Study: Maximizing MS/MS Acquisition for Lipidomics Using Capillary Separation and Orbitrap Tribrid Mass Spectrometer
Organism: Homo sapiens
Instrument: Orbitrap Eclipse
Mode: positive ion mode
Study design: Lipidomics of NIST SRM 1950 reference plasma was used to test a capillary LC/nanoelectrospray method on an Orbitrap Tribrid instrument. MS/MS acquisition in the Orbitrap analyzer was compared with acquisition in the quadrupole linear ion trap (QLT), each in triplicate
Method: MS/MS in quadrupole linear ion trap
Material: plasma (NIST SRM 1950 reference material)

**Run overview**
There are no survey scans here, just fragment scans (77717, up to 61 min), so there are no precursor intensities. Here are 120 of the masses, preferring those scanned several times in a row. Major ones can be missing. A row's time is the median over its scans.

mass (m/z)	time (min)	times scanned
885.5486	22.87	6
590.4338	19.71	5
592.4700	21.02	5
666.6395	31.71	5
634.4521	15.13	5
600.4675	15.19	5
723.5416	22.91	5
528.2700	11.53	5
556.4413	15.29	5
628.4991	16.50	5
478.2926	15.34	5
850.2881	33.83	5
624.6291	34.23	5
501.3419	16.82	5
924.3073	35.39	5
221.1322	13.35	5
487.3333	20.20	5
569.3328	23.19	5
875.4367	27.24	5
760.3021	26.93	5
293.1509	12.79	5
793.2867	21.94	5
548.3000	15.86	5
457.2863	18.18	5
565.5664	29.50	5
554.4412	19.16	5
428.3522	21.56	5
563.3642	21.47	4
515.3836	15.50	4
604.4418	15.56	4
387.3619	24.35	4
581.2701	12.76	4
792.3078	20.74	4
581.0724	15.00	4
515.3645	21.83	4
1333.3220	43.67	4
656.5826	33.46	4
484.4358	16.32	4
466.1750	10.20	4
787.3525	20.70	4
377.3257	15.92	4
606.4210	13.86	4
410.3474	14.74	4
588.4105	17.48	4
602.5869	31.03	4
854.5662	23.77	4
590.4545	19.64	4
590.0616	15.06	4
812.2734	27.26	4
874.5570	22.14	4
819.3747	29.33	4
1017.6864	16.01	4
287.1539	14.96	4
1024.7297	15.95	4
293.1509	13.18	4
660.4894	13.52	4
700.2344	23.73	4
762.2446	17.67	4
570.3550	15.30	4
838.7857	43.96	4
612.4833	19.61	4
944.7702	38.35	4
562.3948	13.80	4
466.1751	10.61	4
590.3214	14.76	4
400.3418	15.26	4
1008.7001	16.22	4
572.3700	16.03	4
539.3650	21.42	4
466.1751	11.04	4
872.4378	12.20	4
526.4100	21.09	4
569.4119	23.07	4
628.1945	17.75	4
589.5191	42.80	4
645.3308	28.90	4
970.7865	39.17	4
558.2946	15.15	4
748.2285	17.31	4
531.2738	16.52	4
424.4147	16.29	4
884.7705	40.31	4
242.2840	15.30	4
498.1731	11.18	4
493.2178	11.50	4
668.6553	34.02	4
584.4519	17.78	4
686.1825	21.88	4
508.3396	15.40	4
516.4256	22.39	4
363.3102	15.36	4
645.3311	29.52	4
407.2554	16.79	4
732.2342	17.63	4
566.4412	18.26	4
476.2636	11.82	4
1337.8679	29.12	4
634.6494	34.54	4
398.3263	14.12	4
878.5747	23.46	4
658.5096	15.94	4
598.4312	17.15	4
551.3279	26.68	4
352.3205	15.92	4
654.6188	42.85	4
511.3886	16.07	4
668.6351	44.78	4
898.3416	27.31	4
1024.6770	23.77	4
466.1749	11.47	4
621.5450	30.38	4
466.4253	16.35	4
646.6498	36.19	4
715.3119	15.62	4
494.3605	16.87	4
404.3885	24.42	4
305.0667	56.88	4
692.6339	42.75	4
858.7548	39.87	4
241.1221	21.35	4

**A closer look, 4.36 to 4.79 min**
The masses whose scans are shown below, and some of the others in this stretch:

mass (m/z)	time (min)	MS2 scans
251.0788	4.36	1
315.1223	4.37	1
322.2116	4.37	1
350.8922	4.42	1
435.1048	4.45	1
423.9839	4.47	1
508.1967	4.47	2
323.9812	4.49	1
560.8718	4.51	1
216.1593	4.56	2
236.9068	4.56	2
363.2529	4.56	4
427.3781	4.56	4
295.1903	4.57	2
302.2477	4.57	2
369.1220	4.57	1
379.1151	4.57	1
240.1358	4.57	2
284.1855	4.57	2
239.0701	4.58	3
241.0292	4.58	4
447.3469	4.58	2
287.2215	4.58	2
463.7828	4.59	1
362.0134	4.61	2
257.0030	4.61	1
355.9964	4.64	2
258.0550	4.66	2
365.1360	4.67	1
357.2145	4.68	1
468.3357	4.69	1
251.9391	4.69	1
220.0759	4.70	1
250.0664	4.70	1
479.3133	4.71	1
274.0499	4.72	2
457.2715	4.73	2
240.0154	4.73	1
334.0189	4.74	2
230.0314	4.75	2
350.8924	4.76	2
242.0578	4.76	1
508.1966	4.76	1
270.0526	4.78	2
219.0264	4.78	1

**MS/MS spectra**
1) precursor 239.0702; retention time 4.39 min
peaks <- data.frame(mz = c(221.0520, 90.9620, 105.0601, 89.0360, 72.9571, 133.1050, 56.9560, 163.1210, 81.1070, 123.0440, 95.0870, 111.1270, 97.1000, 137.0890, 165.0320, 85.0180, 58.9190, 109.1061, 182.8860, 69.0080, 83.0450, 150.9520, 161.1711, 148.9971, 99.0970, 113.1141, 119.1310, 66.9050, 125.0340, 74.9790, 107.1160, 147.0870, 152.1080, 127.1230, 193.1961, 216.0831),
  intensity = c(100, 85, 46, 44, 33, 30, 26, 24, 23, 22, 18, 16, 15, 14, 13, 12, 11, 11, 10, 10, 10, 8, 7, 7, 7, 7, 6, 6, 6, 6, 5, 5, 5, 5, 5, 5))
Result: No confident formula. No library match.

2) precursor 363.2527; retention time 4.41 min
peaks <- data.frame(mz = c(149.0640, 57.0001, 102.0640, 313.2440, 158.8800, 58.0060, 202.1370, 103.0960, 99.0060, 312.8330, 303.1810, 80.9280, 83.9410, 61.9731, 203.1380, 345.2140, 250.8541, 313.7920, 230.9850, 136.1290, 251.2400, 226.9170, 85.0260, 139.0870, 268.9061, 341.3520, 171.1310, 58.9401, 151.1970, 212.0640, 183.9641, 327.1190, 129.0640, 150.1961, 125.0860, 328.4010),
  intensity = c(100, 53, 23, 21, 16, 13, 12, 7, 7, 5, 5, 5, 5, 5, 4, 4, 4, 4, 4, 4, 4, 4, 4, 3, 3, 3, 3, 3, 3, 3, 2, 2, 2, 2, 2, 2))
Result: Ion formula probably C22H35O4+. Some main peaks are unassigned, so the spectrum may be mixed.

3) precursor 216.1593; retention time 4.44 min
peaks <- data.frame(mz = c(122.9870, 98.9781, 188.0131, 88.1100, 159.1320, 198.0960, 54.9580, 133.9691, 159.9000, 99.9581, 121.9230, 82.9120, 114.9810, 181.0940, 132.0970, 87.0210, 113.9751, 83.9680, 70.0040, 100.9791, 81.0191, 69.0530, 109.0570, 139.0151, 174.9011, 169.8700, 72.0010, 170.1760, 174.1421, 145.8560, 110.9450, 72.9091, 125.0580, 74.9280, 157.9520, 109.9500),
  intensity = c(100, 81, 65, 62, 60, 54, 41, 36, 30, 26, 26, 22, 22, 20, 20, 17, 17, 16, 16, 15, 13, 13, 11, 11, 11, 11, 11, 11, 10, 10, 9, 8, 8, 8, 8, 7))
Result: Ion formula probably C11H22NO3+. Some main peaks are unassigned, so the spectrum may be mixed.

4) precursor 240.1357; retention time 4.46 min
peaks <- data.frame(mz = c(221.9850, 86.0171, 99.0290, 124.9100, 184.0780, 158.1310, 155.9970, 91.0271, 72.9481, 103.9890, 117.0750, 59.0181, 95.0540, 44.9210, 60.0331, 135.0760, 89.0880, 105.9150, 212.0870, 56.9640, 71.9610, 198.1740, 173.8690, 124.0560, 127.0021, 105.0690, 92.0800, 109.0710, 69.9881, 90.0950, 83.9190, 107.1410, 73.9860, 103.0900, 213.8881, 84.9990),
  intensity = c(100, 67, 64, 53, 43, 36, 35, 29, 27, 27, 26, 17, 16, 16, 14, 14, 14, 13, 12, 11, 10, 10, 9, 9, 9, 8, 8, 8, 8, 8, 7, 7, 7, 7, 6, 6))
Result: Ion formula probably C11H23KNO2+. This ion alone may not settle the call. Some main peaks are unassigned, so the spectrum may be mixed.

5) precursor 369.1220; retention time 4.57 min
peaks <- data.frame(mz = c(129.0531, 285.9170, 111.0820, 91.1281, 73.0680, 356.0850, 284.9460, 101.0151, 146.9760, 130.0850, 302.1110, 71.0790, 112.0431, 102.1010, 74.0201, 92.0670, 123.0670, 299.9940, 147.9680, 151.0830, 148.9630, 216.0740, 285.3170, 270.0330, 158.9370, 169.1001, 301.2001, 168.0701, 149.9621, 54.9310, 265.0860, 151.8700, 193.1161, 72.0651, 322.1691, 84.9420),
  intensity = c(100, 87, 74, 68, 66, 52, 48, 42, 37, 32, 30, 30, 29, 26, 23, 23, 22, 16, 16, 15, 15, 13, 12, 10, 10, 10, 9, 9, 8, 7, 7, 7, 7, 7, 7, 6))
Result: No confident formula. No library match.

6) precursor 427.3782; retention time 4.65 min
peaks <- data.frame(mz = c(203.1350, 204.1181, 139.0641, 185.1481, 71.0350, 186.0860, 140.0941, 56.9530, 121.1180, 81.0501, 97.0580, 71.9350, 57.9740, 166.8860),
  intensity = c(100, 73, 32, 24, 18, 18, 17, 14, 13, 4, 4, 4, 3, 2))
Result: Ion formula C26H51O4+; adduct and structure open. A better scan would help confirm this. Some main peaks are unassigned, so the spectrum may be mixed.

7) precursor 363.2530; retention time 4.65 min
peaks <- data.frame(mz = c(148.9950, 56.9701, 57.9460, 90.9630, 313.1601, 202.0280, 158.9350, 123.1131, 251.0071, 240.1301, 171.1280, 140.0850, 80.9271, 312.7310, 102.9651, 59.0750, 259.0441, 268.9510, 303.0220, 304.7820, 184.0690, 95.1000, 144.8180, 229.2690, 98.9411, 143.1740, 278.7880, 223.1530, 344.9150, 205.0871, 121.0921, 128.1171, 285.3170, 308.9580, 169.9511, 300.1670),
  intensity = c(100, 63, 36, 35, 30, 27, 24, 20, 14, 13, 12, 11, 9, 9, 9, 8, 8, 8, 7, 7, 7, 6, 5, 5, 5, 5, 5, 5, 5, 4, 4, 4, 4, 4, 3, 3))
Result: Ion formula probably C22H35O4+. Some main peaks are unassigned, so the spectrum may be mixed.

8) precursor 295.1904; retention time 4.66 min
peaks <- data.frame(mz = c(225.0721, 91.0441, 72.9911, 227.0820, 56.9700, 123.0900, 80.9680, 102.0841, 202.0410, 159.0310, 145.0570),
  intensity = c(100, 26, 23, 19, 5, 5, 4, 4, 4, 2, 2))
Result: Reads as siloxane background ion. A better scan would help confirm this. (p = 0.93)

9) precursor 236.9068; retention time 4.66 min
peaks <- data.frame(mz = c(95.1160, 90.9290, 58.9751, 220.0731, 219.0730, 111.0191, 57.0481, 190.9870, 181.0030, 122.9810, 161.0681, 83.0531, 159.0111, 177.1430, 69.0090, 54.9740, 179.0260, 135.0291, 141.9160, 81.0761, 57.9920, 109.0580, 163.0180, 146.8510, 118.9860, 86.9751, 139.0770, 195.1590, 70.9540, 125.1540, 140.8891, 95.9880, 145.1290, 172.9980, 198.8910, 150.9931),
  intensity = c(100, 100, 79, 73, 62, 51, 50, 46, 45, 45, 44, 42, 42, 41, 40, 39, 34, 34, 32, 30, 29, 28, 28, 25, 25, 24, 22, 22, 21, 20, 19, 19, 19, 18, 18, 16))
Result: No confident formula. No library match.

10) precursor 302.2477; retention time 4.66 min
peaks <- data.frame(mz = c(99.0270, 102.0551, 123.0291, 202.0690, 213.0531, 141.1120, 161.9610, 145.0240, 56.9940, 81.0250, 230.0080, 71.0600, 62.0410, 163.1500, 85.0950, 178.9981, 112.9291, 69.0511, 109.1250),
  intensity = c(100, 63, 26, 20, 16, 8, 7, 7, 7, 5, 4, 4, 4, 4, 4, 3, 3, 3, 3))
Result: Ion formula probably C20H32NO+. Some main peaks are unassigned, so the spectrum may be mixed.

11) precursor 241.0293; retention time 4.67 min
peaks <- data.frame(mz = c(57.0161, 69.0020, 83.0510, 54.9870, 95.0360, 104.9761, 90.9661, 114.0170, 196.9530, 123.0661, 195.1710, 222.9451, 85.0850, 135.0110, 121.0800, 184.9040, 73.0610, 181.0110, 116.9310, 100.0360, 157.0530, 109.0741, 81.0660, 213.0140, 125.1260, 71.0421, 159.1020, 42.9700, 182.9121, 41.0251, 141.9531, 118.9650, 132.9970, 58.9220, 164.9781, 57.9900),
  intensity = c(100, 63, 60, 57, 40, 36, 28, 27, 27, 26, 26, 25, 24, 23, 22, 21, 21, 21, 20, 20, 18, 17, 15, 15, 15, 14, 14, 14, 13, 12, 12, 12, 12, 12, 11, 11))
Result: No confident formula. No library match.

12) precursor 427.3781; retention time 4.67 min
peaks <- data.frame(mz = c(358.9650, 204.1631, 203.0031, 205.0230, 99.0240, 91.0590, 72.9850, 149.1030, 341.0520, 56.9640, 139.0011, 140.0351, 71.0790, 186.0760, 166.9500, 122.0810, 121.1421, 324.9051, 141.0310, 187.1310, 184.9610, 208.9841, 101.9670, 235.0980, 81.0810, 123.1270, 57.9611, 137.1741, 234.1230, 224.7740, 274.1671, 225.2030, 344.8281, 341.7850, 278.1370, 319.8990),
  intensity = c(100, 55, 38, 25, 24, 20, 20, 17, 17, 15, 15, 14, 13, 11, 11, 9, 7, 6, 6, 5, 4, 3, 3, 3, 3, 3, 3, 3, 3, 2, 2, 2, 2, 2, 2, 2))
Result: Ion formula C26H51O4+; adduct and structure open. A better scan would help confirm this. Some main peaks are unassigned, so the spectrum may be mixed.

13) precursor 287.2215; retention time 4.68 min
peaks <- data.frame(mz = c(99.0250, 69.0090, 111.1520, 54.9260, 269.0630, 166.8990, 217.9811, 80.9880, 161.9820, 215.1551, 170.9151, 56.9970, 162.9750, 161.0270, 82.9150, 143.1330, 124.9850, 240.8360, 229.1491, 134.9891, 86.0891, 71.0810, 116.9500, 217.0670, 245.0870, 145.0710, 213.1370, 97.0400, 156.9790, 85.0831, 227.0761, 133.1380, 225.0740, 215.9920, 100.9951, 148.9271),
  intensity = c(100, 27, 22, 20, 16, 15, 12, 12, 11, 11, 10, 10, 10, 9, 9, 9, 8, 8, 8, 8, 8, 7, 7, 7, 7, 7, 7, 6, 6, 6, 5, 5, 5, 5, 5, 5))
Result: Ion formula probably C16H31O4+. Some main peaks are unassigned, so the spectrum may be mixed.

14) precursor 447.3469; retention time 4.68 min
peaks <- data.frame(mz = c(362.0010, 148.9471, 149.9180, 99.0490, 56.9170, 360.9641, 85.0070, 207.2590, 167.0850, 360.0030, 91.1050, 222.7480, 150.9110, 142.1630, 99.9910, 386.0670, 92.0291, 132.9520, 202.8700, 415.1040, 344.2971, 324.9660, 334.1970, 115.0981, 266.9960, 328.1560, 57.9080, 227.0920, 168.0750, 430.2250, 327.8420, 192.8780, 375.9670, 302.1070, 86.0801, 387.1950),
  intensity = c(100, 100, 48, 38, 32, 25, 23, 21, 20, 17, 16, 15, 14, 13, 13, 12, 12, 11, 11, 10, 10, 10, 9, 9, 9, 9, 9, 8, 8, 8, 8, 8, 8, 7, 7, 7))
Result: Ion formula probably C28H47O4+. Some main peaks are unassigned, so the spectrum may be mixed.

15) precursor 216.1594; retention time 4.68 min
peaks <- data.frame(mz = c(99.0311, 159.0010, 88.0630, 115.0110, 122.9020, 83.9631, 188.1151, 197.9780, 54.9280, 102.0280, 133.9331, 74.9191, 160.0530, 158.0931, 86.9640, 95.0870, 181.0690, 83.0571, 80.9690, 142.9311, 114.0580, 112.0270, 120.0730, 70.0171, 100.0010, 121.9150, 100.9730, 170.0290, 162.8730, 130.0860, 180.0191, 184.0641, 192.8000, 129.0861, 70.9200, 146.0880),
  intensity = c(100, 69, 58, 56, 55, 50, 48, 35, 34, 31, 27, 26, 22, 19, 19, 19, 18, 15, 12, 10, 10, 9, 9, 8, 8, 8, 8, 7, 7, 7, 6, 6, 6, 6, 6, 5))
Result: Ion formula probably C11H22NO3+. Some main peaks are unassigned, so the spectrum may be mixed.

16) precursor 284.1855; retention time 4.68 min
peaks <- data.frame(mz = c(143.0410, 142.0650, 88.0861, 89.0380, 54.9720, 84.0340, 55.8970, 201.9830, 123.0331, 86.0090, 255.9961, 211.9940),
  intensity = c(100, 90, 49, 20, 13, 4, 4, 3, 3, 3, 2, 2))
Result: No confident formula. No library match.

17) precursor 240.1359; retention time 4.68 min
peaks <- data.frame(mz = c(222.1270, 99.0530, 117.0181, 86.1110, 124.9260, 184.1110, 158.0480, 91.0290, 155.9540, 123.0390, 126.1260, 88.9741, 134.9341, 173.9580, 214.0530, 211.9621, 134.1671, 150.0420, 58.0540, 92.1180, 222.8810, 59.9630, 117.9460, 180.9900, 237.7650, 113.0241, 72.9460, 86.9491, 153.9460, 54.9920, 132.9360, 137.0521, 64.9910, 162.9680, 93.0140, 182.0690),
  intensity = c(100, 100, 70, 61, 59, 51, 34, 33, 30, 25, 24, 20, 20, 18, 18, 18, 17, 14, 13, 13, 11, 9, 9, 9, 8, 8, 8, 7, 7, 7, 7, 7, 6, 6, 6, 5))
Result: Ion formula probably C11H23KNO2+. This ion alone may not settle the call.

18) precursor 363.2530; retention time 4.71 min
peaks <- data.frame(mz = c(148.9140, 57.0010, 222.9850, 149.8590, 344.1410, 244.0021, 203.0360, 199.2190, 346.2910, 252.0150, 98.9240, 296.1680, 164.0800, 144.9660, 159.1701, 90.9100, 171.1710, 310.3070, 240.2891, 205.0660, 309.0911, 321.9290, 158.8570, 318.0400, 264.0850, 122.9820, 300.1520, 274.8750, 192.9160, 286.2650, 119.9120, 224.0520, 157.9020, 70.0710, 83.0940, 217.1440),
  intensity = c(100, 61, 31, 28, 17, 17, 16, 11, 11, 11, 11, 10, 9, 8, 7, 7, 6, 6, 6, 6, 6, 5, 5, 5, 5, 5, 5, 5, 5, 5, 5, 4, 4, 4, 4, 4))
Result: Ion formula probably C22H35O4+. Some main peaks are unassigned, so the spectrum may be mixed.

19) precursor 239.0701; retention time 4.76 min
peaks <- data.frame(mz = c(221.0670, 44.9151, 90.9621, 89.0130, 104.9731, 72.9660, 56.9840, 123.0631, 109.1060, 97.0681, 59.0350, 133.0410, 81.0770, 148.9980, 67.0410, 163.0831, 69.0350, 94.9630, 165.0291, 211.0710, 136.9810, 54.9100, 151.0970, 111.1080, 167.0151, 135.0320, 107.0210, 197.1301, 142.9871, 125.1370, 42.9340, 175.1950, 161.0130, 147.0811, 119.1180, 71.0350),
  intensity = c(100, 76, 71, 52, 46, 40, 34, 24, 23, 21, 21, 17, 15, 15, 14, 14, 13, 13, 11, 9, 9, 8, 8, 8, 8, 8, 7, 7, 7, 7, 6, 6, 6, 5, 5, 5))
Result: No confident formula. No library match.

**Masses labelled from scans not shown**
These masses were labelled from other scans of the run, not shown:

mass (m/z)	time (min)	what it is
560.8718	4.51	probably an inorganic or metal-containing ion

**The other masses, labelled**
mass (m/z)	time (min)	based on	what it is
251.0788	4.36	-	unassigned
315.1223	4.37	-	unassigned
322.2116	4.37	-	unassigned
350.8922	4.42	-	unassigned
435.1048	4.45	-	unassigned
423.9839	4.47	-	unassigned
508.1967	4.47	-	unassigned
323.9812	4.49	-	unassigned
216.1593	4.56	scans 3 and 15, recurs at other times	tentatively C11H22NO3+ (the spectrum may be mixed) (perhaps background, or a peak's tail)
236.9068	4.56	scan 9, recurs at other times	unassigned (perhaps background, or a peak's tail)
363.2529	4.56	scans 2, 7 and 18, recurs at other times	tentatively C22H35O4+ (the spectrum may be mixed) (perhaps background, or a peak's tail)
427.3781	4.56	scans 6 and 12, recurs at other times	probably C26H51O4+ (the spectrum may be mixed) (perhaps background, or a peak's tail)
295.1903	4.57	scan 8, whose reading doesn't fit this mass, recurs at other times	unassigned (perhaps background, or a peak's tail)
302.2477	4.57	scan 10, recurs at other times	tentatively C20H32NO+ (the spectrum may be mixed) (perhaps background, or a peak's tail)
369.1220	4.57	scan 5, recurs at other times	unassigned (perhaps background, or a peak's tail)
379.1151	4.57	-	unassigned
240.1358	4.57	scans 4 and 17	tentatively C11H23KNO2+ (the spectrum may be mixed)
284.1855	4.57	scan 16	unassigned
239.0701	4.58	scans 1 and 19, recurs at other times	unassigned (perhaps background, or a peak's tail)
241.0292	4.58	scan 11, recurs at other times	unassigned (perhaps background, or a peak's tail)
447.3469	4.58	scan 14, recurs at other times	tentatively C28H47O4+ (the spectrum may be mixed) (perhaps background, or a peak's tail)
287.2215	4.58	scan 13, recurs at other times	tentatively C16H31O4+ (the spectrum may be mixed) (perhaps background, or a peak's tail)
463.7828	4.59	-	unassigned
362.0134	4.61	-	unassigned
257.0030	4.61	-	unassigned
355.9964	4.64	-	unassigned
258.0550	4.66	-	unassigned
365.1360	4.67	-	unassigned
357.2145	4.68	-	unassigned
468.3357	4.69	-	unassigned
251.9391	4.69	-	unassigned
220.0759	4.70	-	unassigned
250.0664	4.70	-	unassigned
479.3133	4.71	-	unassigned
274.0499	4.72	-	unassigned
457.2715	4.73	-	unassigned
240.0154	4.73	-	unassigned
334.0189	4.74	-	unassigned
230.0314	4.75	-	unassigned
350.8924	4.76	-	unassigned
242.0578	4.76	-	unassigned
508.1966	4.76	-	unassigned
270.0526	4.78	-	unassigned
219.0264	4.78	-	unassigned